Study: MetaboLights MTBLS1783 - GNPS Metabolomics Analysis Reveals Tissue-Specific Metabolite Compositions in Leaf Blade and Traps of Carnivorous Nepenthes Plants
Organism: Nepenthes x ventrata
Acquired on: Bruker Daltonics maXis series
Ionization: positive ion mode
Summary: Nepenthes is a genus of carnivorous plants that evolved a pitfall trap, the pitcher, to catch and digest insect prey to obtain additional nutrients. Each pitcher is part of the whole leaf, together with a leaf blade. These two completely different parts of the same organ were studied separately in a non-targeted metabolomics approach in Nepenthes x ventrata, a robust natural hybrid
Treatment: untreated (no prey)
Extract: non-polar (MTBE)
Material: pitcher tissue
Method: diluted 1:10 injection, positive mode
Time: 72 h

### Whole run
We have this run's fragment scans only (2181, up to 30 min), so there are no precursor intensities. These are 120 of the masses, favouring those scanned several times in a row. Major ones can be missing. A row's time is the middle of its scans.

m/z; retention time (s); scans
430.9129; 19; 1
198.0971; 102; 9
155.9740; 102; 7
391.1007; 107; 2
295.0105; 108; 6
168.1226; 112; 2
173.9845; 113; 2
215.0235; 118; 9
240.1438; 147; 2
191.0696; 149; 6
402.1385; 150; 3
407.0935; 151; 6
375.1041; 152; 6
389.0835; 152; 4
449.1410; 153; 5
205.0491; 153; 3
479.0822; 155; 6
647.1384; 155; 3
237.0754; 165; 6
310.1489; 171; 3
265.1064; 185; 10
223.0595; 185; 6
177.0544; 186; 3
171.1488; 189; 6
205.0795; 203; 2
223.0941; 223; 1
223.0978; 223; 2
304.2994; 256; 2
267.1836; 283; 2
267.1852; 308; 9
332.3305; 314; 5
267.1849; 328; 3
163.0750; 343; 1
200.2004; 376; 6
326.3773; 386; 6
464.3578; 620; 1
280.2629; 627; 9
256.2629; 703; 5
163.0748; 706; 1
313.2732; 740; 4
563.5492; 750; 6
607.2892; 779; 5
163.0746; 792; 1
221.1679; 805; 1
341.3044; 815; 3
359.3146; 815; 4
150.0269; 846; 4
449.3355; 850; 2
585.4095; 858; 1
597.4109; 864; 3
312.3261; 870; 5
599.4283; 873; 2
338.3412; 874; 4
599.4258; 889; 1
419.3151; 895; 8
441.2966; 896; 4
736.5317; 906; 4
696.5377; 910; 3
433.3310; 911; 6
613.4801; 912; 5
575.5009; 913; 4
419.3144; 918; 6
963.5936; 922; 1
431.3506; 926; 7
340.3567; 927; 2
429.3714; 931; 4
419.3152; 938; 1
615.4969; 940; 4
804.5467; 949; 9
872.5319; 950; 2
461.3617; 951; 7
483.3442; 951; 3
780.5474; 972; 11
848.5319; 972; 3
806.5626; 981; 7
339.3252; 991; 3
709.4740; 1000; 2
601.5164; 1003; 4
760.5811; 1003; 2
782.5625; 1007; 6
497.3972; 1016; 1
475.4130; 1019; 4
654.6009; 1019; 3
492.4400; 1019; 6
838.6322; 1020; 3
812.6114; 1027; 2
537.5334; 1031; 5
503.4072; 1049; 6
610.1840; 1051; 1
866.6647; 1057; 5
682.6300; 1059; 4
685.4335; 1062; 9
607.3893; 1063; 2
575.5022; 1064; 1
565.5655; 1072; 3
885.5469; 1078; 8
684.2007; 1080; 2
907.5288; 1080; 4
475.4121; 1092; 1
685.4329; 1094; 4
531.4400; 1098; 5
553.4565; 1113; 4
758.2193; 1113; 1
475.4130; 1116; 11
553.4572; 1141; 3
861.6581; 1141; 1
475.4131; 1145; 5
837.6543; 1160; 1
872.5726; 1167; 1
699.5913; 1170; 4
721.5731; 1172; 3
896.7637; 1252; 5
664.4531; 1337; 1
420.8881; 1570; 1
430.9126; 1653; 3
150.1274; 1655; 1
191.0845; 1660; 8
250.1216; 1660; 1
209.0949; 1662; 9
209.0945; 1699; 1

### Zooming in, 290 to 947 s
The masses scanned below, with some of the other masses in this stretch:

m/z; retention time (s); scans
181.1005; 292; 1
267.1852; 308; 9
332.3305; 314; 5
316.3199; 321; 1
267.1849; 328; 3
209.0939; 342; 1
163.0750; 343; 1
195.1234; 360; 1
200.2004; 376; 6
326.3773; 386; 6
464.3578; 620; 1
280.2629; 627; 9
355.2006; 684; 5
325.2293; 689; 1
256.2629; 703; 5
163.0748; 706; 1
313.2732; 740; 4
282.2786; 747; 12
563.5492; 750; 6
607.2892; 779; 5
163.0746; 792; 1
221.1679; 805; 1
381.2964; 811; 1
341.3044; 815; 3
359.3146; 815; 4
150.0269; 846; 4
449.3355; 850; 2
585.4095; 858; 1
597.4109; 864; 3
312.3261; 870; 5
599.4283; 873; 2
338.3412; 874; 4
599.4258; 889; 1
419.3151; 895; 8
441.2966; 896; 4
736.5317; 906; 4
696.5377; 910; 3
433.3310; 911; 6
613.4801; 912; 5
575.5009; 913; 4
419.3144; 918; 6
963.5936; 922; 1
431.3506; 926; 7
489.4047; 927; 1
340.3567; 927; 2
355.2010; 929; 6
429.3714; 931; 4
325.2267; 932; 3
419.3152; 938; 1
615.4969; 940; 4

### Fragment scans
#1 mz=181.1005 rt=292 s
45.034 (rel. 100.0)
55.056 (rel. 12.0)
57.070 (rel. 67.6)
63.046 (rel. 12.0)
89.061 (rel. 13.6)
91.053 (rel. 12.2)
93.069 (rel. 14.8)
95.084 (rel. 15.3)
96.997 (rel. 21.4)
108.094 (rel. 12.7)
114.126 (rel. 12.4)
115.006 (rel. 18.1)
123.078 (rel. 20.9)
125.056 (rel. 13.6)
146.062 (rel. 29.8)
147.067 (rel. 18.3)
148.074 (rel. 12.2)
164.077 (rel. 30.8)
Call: Best ion formula, uncertain: C6H17N2O2S+. The call may need more than this one scan.

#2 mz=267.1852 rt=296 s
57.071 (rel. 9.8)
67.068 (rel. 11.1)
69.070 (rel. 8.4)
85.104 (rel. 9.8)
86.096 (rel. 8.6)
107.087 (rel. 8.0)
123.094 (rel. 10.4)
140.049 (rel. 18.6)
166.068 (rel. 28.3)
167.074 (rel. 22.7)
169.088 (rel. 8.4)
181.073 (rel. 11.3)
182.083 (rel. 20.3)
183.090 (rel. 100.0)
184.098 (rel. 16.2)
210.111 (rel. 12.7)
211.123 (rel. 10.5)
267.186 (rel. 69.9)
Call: Likely formula C18H22N2 ([M+H]+, ion C18H23N2+).
Peak assignments:
  57.071: C4H9+
  69.070: C5H9+
  86.096: C5H12N+
  140.049: C10H6N+
  182.083: C12H10N2+•
  183.090: C12H11N2+
  184.098: C12H12N2+•
  211.123: C14H15N2+
  267.186: C18H23N2+ precursor

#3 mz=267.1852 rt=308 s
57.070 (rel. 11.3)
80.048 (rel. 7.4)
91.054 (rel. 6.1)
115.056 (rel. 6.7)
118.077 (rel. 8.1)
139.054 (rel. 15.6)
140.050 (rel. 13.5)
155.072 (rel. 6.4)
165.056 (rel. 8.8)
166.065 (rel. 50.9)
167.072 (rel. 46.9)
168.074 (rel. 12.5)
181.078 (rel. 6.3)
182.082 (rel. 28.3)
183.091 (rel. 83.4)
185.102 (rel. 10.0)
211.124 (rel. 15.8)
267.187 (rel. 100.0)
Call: Likely formula C18H22N2 ([M+H]+, ion C18H23N2+).
Peak assignments:
  57.070: C4H9+
  80.048: C5H6N+
  91.054: C7H7+
  139.054: C11H7+
  165.056: C12H7N+•
  166.065: C12H8N+
  167.072: C12H9N+•
  182.082: C12H10N2+•
  183.091: C12H11N2+
  211.124: C14H15N2+
  267.187: C18H23N2+ precursor

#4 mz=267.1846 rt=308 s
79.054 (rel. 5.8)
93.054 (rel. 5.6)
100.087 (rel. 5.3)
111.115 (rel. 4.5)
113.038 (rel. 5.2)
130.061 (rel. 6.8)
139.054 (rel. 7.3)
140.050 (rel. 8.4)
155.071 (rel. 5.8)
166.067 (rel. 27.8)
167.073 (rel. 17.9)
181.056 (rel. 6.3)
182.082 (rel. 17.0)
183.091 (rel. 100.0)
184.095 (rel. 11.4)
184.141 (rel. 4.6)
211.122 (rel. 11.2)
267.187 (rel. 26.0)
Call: Likely formula C18H22N2 ([M+H]+, ion C18H23N2+).
Peak assignments:
  79.054: C6H7+
  111.115: C8H15+
  113.038: C9H5+
  139.054: C11H7+
  140.050: C10H6N+
  167.073: C12H9N+•
  183.091: C12H11N2+
  211.122: C14H15N2+
  267.187: C18H23N2+ precursor

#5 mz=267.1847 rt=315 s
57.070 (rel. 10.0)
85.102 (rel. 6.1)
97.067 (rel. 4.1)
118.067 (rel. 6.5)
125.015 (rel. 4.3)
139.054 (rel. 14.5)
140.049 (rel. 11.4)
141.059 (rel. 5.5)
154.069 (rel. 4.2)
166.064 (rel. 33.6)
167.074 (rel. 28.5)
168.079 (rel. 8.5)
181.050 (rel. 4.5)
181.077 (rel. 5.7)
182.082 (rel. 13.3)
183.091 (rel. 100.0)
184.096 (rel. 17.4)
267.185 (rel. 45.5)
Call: Likely formula C18H22N2 ([M+H]+, ion C18H23N2+).
Peak assignments:
  57.070: C4H9+
  85.102: C6H13+
  139.054: C11H7+
  140.049: C10H6N+
  166.064: C12H8N+
  181.077: C12H9N2+
  182.082: C12H10N2+•
  183.091: C12H11N2+
  267.185: C18H23N2+ precursor

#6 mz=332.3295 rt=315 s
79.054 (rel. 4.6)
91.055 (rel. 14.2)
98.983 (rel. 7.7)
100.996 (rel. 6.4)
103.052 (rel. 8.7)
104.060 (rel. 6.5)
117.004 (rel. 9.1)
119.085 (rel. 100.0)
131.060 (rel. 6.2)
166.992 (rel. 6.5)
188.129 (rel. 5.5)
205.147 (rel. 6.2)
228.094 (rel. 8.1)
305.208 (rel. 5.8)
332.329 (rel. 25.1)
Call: The ion is C23H42N+.
Peak assignments:
  79.054: C6H7+
  91.055: C7H7+
  119.085: C9H11+
  332.329: C23H42N+ precursor

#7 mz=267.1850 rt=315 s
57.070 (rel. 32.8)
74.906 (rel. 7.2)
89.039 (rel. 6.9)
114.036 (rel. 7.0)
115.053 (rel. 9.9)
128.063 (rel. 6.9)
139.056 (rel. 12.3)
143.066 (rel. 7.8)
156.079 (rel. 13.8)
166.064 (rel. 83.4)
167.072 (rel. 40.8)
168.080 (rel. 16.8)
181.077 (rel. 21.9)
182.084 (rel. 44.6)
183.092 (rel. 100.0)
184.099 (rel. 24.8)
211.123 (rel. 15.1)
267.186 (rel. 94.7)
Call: Likely formula C18H22N2 ([M+H]+, ion C18H23N2+).
Peak assignments:
  57.070: C4H9+
  89.039: C7H5+
  115.053: C9H7+
  156.079: C11H10N+
  166.064: C12H8N+
  167.072: C12H9N+•
  168.080: C12H10N+
  182.084: C12H10N2+•
  183.092: C12H11N2+
  184.099: C12H12N2+•
  211.123: C14H15N2+
  267.186: C18H23N2+ precursor

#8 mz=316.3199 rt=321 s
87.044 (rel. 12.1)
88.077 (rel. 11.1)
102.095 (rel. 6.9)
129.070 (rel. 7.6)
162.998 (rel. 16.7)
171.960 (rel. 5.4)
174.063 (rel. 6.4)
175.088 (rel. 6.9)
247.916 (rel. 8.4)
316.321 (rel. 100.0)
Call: Best ion formula, uncertain: C19H42NO2+.

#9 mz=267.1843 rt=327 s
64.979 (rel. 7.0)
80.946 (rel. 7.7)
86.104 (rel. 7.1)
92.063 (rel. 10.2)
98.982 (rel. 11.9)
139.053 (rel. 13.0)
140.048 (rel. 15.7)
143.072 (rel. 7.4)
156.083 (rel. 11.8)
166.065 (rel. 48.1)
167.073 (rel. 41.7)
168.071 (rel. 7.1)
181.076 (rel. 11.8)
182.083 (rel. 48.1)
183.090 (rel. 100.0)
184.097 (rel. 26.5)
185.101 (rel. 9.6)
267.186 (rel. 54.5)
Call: Likely formula C18H22N2 ([M+H]+, ion C18H23N2+).
Peak assignments:
  92.063: C7H8+•
  139.053: C11H7+
  166.065: C12H8N+
  167.073: C12H9N+•
  181.076: C12H9N2+
  182.083: C12H10N2+•
  183.090: C12H11N2+
  267.186: C18H23N2+ precursor

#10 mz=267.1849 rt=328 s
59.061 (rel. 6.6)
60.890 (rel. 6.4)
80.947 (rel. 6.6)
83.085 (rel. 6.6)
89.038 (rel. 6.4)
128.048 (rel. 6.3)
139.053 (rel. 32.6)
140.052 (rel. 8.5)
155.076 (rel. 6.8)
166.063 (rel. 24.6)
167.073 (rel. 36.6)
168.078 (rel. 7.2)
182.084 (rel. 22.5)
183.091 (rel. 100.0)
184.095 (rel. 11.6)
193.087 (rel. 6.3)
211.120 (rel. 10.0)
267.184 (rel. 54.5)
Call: Likely formula C18H22N2 ([M+H]+, ion C18H23N2+).
Peak assignments:
  59.061: C2H7N2+
  83.085: C6H11+
  89.038: C7H5+
  128.048: C9H6N+
  139.053: C11H7+
  167.073: C12H9N+•
  182.084: C12H10N2+•
  183.091: C12H11N2+
  267.184: C18H23N2+ precursor

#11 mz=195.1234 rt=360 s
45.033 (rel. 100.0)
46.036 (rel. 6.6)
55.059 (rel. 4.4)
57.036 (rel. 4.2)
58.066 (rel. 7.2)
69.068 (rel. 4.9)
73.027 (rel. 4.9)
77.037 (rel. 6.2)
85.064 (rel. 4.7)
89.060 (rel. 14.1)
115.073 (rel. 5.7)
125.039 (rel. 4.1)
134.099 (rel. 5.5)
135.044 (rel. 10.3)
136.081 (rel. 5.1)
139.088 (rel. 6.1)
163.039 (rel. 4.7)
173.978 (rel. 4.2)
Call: Fragments with one fitting formula: 89.060 C4H9O2+, 45.033 C2H5O+. Formula candidates: C8H19O5+, score 0.13.

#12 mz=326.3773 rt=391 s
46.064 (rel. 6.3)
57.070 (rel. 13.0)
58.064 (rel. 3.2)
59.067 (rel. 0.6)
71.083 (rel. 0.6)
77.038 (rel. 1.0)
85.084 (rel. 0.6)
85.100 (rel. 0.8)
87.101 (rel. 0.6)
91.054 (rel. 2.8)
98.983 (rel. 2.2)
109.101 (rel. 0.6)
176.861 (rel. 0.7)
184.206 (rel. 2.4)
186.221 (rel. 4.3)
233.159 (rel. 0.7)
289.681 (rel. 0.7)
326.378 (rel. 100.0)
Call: The ion is C22H48N+. Class: Organonitrogen compounds.
Peak assignments:
  46.064: C2H8N+
  57.070: C4H9+
  58.064: C3H8N+
  85.100: C6H13+
  184.206: C12H26N+
  186.221: C12H28N+
  326.378: C22H48N+ precursor

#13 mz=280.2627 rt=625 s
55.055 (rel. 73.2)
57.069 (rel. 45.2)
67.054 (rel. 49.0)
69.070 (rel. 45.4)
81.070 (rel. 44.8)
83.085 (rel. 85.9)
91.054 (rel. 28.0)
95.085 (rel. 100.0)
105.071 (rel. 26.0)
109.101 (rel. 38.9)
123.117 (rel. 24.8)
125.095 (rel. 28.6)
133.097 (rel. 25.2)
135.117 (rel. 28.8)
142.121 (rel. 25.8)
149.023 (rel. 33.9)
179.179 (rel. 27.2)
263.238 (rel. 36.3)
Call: The ion is C18H34NO+.
Peak assignments:
  55.055: C4H7+
  57.069: C4H9+
  67.054: C5H7+
  69.070: C5H9+
  81.070: C6H9+
  83.085: C6H11+
  91.054: C7H7+
  95.085: C7H11+
  105.071: C8H9+
  109.101: C8H13+
  123.117: C9H15+
  125.095: C8H13O+
  135.117: C10H15+
  142.121: C8H16NO+
  179.179: C13H23+

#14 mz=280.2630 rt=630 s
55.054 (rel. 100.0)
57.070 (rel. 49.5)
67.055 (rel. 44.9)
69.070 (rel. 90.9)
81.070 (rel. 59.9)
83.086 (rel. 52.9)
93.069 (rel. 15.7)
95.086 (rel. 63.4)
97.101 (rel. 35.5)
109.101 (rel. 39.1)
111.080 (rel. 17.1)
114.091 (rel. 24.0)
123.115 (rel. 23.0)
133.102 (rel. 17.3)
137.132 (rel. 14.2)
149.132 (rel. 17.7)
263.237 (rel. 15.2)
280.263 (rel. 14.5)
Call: The ion is C18H34NO+. Class: Fatty Acyls.
Peak assignments:
  55.054: C4H7+
  57.070: C4H9+
  67.055: C5H7+
  69.070: C5H9+
  81.070: C6H9+
  83.086: C6H11+
  93.069: C7H9+
  95.086: C7H11+
  97.101: C7H13+
  109.101: C8H13+
  111.080: C7H11O+
  114.091: C6H12NO+
  123.115: C9H15+
  133.102: C10H13+
  137.132: C10H17+
  149.132: C11H17+
  263.237: C18H31O+
  280.263: C18H34NO+ precursor

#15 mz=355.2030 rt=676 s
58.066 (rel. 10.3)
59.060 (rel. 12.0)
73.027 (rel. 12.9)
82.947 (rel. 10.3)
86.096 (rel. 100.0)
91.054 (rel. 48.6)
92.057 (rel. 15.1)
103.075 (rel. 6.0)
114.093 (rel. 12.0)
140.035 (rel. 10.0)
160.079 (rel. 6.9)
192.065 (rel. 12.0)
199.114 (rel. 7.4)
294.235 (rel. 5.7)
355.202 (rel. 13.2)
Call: The ion is C21H27N2O3+.
Peak assignments:
  58.066: C3H8N+
  59.060: C2H7N2+
  73.027: C3H5O2+
  86.096: C5H12N+
  91.054: C7H7+
  103.075: C5H11O2+
  192.065: C10H10NO3+
  355.202: C21H27N2O3+ precursor

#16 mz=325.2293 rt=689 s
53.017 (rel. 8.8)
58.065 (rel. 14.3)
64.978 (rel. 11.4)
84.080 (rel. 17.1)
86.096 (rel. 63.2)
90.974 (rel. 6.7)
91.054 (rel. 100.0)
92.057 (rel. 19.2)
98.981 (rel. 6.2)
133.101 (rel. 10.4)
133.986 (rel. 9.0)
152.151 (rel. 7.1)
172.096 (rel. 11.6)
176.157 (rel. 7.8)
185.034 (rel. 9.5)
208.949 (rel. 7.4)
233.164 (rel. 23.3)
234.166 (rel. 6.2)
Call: Likely Denatonium, CC[N+](CC)(CC(=O)Nc1c(C)cccc1C)Cc1ccccc1 (C21H29N2O, [M]+). Class: Carboxylic acids and derivatives.
Possible structures for C21H29N2O [M]+ (probability):
  Denatonium, CC[N+](CC)(CC(=O)Nc1c(C)cccc1C)Cc1ccccc1 0.85
  not listed 0.15
Peak assignments:
  58.065: C3H8N+
  84.080: C5H10N+
  86.096: C5H12N+
  91.054: C7H7+ benzyl/tropylium
  133.101: C10H13+
  233.164: C14H21N2O+

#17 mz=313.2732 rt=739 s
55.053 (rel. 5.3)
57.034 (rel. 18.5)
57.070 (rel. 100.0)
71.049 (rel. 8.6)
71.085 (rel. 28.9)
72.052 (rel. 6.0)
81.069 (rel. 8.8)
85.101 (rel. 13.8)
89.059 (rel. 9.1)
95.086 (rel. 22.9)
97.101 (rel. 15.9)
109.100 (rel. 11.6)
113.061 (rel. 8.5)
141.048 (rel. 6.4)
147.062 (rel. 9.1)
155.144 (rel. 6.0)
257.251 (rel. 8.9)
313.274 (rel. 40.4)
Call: The ion is C19H37O3+. Class: Glycerolipids.
Peak assignments:
  55.053: C4H7+
  57.034: C3H5O+
  57.070: C4H9+
  71.049: C4H7O+
  71.085: C5H11+
  81.069: C6H9+
  85.101: C6H13+
  95.086: C7H11+
  97.101: C7H13+
  109.100: C8H13+
  155.144: C10H19O+
  313.274: C19H37O3+ precursor

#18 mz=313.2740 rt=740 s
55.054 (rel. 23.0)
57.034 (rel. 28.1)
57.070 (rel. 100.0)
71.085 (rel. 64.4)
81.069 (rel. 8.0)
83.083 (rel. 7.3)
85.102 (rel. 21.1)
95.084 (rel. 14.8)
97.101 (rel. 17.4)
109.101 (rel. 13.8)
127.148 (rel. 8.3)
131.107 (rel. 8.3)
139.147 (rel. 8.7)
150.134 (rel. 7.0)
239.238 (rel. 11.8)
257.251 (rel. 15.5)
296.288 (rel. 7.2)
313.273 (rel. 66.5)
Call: The ion is C19H37O3+. Class: Glycerolipids.
Peak assignments:
  55.054: C4H7+
  57.034: C3H5O+
  57.070: C4H9+
  71.085: C5H11+
  81.069: C6H9+
  85.102: C6H13+
  95.084: C7H11+
  97.101: C7H13+
  109.101: C8H13+
  127.148: C9H19+
  131.107: C7H15O2+
  139.147: C10H19+
  239.238: C16H31O+
  313.273: C19H37O3+ precursor

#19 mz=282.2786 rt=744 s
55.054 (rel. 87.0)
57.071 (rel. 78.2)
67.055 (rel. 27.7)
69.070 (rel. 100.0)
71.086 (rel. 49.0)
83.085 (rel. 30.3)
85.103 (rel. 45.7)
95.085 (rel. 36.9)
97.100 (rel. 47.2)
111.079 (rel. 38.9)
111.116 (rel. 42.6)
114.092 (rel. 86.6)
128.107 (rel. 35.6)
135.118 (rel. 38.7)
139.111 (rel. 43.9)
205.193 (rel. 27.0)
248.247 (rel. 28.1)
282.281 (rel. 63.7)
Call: The ion is C18H36NO+.
Peak assignments:
  55.054: C4H7+
  57.071: C4H9+
  67.055: C5H7+
  69.070: C5H9+
  71.086: C5H11+
  83.085: C6H11+
  95.085: C7H11+
  97.100: C7H13+
  111.079: C7H11O+
  111.116: C8H15+
  114.092: C6H12NO+
  128.107: C7H14NO+
  139.111: C9H15O+
  282.281: C18H36NO+ precursor

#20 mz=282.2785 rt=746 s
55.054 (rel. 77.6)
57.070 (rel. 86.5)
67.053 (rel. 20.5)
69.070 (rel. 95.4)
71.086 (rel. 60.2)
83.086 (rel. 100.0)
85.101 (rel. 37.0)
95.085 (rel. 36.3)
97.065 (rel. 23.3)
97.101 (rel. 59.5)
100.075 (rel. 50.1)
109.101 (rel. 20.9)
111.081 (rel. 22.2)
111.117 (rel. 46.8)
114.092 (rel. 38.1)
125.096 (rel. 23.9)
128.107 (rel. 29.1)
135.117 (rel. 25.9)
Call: The ion is C18H36NO+. Class: Fatty Acyls.
Peak assignments:
  55.054: C4H7+
  57.070: C4H9+
  67.053: C5H7+
  69.070: C5H9+
  71.086: C5H11+
  83.086: C6H11+
  85.101: C6H13+
  95.085: C7H11+
  97.065: C6H9O+
  97.101: C7H13+
  100.075: C5H10NO+
  109.101: C8H13+
  111.081: C7H11O+
  111.117: C8H15+
  114.092: C6H12NO+
  125.096: C8H13O+
  128.107: C7H14NO+
  135.117: C10H15+

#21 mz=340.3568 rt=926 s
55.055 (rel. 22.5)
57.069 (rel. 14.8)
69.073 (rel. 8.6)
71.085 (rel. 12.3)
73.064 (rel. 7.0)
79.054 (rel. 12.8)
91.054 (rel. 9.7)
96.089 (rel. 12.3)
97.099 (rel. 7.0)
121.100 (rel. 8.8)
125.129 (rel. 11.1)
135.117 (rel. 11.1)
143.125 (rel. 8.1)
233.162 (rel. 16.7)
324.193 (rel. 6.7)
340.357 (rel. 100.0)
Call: Best ion formula, uncertain: C22H46NO+. A better scan would help confirm this.

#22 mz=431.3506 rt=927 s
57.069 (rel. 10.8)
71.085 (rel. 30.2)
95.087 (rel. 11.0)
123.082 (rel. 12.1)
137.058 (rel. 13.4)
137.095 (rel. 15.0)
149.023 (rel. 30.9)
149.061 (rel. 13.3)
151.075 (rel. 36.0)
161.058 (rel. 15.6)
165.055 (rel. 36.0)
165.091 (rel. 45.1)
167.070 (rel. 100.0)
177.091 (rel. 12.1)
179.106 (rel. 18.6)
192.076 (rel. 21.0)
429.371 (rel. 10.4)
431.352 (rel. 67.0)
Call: Best ion formula, uncertain: C28H47O3+.
Peak assignments:
  57.069: C4H9+
  71.085: C5H11+
  137.095: C9H13O+
  149.023: C8H5O3+
  149.061: C9H9O2+
  151.075: C9H11O2+
  165.055: C9H9O3+
  165.091: C10H13O2+
  167.070: C9H11O3+
  177.091: C11H13O2+
  179.106: C11H15O2+
  192.076: C11H12O3+•
  431.352: C28H47O3+ precursor

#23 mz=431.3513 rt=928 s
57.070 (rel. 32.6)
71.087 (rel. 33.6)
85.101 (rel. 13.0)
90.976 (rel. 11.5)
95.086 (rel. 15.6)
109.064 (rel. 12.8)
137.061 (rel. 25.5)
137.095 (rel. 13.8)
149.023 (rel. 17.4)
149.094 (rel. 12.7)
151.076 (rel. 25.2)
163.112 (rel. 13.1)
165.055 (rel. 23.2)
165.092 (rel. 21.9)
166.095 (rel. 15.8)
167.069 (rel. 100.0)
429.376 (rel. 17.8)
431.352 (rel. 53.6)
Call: Best ion formula, uncertain: C28H47O3+.
Possible structures for C28H46O3 [M+H]+ (probability):
  CC(=CCC1=C(O)C(C)=C(C)C(=O)C1=O)CCCC(C)CCCC(C)CCCC(C)C 0.09
  CC1=C(C)C2=C(CCC(C)(CCCC(C)CCCC(C)CCCC(C)C)O2)C(=O)C1=O 0.07
  COC1=C(CC=C(C)CCCC(C)CCCC(C)CCCC(C)C)C(=O)C(C)=CC1=O 0.04
  Cc1c(O)cc2c(c1C)OC(C)(CCCC(C)CCCC(C)CCCC(C)C)CC2=O 0.03
  not listed 0.77
Peak assignments:
  57.070: C4H9+
  85.101: C6H13+
  95.086: C7H11+
  109.064: C7H9O+
  137.095: C9H13O+
  149.023: C8H5O3+
  151.076: C9H11O2+
  163.112: C11H15O+
  165.055: C9H9O3+
  165.092: C10H13O2+
  167.069: C9H11O3+
  431.352: C28H47O3+ precursor

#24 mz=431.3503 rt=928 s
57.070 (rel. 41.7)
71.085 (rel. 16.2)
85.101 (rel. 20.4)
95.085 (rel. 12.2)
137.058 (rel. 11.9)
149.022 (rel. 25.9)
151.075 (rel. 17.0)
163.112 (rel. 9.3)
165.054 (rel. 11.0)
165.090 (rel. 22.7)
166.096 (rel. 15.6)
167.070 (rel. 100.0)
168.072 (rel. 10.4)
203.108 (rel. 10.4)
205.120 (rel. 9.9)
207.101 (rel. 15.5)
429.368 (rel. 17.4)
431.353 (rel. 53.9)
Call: Best ion formula, uncertain: C28H47O3+.
Possible structures for C28H46O3 [M+H]+ (probability):
  CC(=CCC1=C(O)C(C)=C(C)C(=O)C1=O)CCCC(C)CCCC(C)CCCC(C)C 0.09
  CC1=C(C)C2=C(CCC(C)(CCCC(C)CCCC(C)CCCC(C)C)O2)C(=O)C1=O 0.07
  COC1=C(CC=C(C)CCCC(C)CCCC(C)CCCC(C)C)C(=O)C(C)=CC1=O 0.04
  Cc1c(O)cc2c(c1C)OC(C)(CCCC(C)CCCC(C)CCCC(C)C)CC2=O 0.03
  not listed 0.77
Peak assignments:
  57.070: C4H9+
  71.085: C5H11+
  85.101: C6H13+
  95.085: C7H11+
  137.058: C8H9O2+
  149.022: C8H5O3+
  151.075: C9H11O2+
  163.112: C11H15O+
  165.054: C9H9O3+
  165.090: C10H13O2+
  167.070: C9H11O3+
  207.101: C12H15O3+
  431.353: C28H47O3+ precursor

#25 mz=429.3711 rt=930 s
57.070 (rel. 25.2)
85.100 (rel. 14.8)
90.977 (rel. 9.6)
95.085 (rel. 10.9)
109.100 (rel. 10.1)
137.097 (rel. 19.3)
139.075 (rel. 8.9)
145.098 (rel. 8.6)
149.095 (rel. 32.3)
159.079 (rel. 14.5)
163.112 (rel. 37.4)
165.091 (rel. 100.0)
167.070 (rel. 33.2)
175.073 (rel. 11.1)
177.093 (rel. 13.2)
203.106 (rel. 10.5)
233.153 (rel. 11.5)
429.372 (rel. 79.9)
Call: Best ion formula, uncertain: C29H49O2+.
Possible structures (probability):
  C=C(C)CCCC(C)CCCC(C)CCCC1(C)CCc2c(C)c(O)c(C)c(C)c2O1 as [M+H]+ 0.19
  Tocopherylquinone, CC1=C(C)C(=O)C(CCC(C)(O)CCCC(C)CCCC(C)CCCC(C)C)=C(C)C1=O as [M+H-H2O]+ 0.17
  not listed 0.64
Peak assignments:
  57.070: C4H9+
  85.100: C6H13+
  95.085: C7H11+
  137.097: C9H13O+
  139.075: C8H11O2+
  149.095: C10H13O+
  159.079: C11H11O+
  163.112: C11H15O+
  165.091: C10H13O2+
  203.106: C13H15O2+
  233.153: C15H21O2+
  429.372: C29H49O2+ precursor

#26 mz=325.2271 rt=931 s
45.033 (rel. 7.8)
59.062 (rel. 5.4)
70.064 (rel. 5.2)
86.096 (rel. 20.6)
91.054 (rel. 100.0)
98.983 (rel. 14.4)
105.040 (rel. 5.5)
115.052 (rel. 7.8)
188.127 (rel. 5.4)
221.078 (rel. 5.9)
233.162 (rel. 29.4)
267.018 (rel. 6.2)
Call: Likely Denatonium, CC[N+](CC)(CC(=O)Nc1c(C)cccc1C)Cc1ccccc1 (C21H29N2O, [M]+). A better scan would help confirm this.
Possible structures for C21H29N2O [M]+ (probability):
  Denatonium, CC[N+](CC)(CC(=O)Nc1c(C)cccc1C)Cc1ccccc1 0.77
  not listed 0.23
Peak assignments:
  45.033: C2H5O+
  70.064: C4H8N+
  86.096: C5H12N+
  91.054: C7H7+ benzyl/tropylium
  233.162: C14H21N2O+

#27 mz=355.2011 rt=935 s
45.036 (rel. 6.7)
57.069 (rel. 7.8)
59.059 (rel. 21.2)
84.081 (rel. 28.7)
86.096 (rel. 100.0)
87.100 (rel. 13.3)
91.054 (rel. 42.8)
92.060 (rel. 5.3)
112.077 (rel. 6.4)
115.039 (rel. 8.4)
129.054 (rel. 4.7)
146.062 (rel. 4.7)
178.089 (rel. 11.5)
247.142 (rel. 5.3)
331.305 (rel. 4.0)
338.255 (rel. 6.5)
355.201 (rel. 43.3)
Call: The ion is C21H27N2O3+. A better scan would help confirm this.
Peak assignments:
  57.069: C4H9+
  59.059: C2H7N2+
  84.081: C5H10N+
  86.096: C5H12N+
  91.054: C7H7+
  112.077: C6H10NO+
  115.039: C5H7O3+
  129.054: C6H9O3+
  247.142: C14H19N2O2+
  355.201: C21H27N2O3+ precursor

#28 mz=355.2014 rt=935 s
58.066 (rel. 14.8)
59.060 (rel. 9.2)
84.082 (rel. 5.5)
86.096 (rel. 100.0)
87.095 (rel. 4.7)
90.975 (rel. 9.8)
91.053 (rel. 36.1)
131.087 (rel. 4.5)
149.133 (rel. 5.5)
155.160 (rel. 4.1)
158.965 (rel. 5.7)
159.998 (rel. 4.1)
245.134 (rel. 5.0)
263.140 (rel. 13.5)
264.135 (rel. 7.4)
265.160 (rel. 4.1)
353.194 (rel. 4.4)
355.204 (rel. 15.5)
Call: Best ion formula, uncertain: C21H27N2O3+. A better scan would help confirm this.
Peak assignments:
  58.066: C3H8N+
  59.060: C2H7N2+
  84.082: C5H10N+
  86.096: C5H12N+
  91.053: C7H7+
  149.133: C11H17+
  245.134: C19H17+
  263.140: C14H19N2O3+
  355.204: C21H27N2O3+ precursor

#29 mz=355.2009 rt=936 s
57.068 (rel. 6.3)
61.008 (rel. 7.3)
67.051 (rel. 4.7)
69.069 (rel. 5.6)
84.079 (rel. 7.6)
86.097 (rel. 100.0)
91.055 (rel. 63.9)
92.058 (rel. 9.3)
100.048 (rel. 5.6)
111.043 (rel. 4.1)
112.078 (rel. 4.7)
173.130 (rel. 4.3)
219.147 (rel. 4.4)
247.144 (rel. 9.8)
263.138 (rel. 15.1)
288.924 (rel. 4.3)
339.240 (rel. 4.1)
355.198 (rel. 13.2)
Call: The ion is C21H27N2O3+. A better scan would help confirm this.
Peak assignments:
  69.069: C5H9+
  84.079: C5H10N+
  86.097: C5H12N+
  111.043: C6H7O2+
  219.147: C13H19N2O+
  247.144: C14H19N2O2+
  263.138: C14H19N2O3+
  355.198: C21H27N2O3+ precursor

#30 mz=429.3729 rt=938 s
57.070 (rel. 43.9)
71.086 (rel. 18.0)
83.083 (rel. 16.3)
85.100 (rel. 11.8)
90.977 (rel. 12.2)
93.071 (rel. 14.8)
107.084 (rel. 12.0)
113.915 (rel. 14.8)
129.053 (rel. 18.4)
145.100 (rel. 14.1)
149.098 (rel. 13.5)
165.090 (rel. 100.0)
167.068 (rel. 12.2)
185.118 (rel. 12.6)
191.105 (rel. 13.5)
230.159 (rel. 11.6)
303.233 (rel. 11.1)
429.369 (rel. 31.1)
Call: Best ion formula, uncertain: C29H49O2+.
Peak assignments:
  57.070: C4H9+
  71.086: C5H11+
  85.100: C6H13+
  93.071: C7H9+
  107.084: C8H11+
  145.100: C11H13+
  165.090: C10H13O2+
  191.105: C12H15O2+
  303.233: C20H31O2+
  429.369: C29H49O2+ precursor

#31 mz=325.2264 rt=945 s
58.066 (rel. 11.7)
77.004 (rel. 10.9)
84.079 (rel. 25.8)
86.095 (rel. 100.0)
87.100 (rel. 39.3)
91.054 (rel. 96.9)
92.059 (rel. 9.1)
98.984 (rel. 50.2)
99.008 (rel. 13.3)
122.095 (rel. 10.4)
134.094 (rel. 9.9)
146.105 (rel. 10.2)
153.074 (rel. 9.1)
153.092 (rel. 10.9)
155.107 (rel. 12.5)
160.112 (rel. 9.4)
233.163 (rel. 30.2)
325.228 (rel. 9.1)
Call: Likely Denatonium, CC[N+](CC)(CC(=O)Nc1c(C)cccc1C)Cc1ccccc1 (C21H29N2O, [M]+). Class: Carboxylic acids and derivatives.
Possible structures for C21H29N2O [M]+ (probability):
  Denatonium, CC[N+](CC)(CC(=O)Nc1c(C)cccc1C)Cc1ccccc1 0.86
  not listed 0.14
Peak assignments:
  58.066: C3H8N+
  84.079: C5H10N+
  86.095: C5H12N+
  91.054: C7H7+ benzyl/tropylium
  160.112: C11H14N+
  233.163: C14H21N2O+
  325.228: C21H29N2O+ precursor

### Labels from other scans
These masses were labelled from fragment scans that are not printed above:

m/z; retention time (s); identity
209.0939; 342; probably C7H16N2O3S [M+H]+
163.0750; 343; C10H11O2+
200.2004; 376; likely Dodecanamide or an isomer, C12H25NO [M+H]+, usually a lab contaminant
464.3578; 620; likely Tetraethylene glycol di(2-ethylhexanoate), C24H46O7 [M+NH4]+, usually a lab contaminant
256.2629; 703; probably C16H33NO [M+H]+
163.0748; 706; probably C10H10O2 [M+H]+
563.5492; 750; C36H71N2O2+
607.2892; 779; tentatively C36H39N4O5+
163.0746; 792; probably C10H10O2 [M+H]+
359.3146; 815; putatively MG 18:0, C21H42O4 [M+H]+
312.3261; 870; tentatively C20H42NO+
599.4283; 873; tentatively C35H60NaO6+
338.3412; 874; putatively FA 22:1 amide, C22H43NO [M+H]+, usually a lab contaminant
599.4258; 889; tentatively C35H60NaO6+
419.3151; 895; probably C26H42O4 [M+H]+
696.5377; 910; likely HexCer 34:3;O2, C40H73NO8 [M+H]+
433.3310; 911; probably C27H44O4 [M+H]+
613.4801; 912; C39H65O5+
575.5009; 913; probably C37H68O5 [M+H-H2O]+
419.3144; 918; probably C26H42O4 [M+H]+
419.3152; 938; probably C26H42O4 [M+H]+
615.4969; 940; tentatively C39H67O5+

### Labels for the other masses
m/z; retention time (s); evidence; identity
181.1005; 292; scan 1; tentatively C6H17N2O2S+
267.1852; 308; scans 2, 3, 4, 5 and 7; probably C18H22N2 [M+H]+
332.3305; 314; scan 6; C23H42N+
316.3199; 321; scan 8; tentatively C19H42NO2+
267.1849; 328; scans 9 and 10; probably C18H22N2 [M+H]+
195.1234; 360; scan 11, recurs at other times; unassigned (perhaps background, or a peak's tail)
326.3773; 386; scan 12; C22H48N+
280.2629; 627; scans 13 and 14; C18H34NO+
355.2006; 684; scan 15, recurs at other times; C21H27N2O3+ (perhaps background, or a peak's tail)
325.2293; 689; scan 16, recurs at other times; likely Denatonium, C21H29N2O [M]+, usually a lab contaminant (perhaps background, or a peak's tail)
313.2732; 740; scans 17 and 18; C19H37O3+
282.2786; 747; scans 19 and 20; C18H36NO+
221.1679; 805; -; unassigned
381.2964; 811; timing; probably [M+Na]+ of the molecule that gives 359.3146 (putatively MG 18:0)
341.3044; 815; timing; probably [M+H-H2O]+ of the molecule that gives 359.3146 (putatively MG 18:0)
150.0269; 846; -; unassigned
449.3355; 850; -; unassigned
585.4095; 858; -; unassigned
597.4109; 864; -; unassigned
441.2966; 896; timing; probably [M+Na]+ of the molecule that gives 419.3151 (C26H42O4)
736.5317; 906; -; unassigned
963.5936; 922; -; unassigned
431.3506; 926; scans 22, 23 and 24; tentatively C28H47O3+
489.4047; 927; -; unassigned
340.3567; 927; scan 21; tentatively C22H46NO+
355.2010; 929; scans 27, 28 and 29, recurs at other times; probably C21H27N2O3+ (perhaps background, or a peak's tail)
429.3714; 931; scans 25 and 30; tentatively C29H49O2+
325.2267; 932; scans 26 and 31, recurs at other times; likely Denatonium, C21H29N2O [M]+, usually a lab contaminant (perhaps background, or a peak's tail)

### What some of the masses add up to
- At 815 s, 3 masses probably come from one molecule, putatively MG 18:0 (C21H42O4): 359.3146 [M+H]+, 381.2964 [M+Na]+ and 341.3044 [M+H-H2O]+.
- At 895 s, 2 masses probably come from one molecule, C26H42O4: 419.3151 [M+H]+ and 441.2966 [M+Na]+.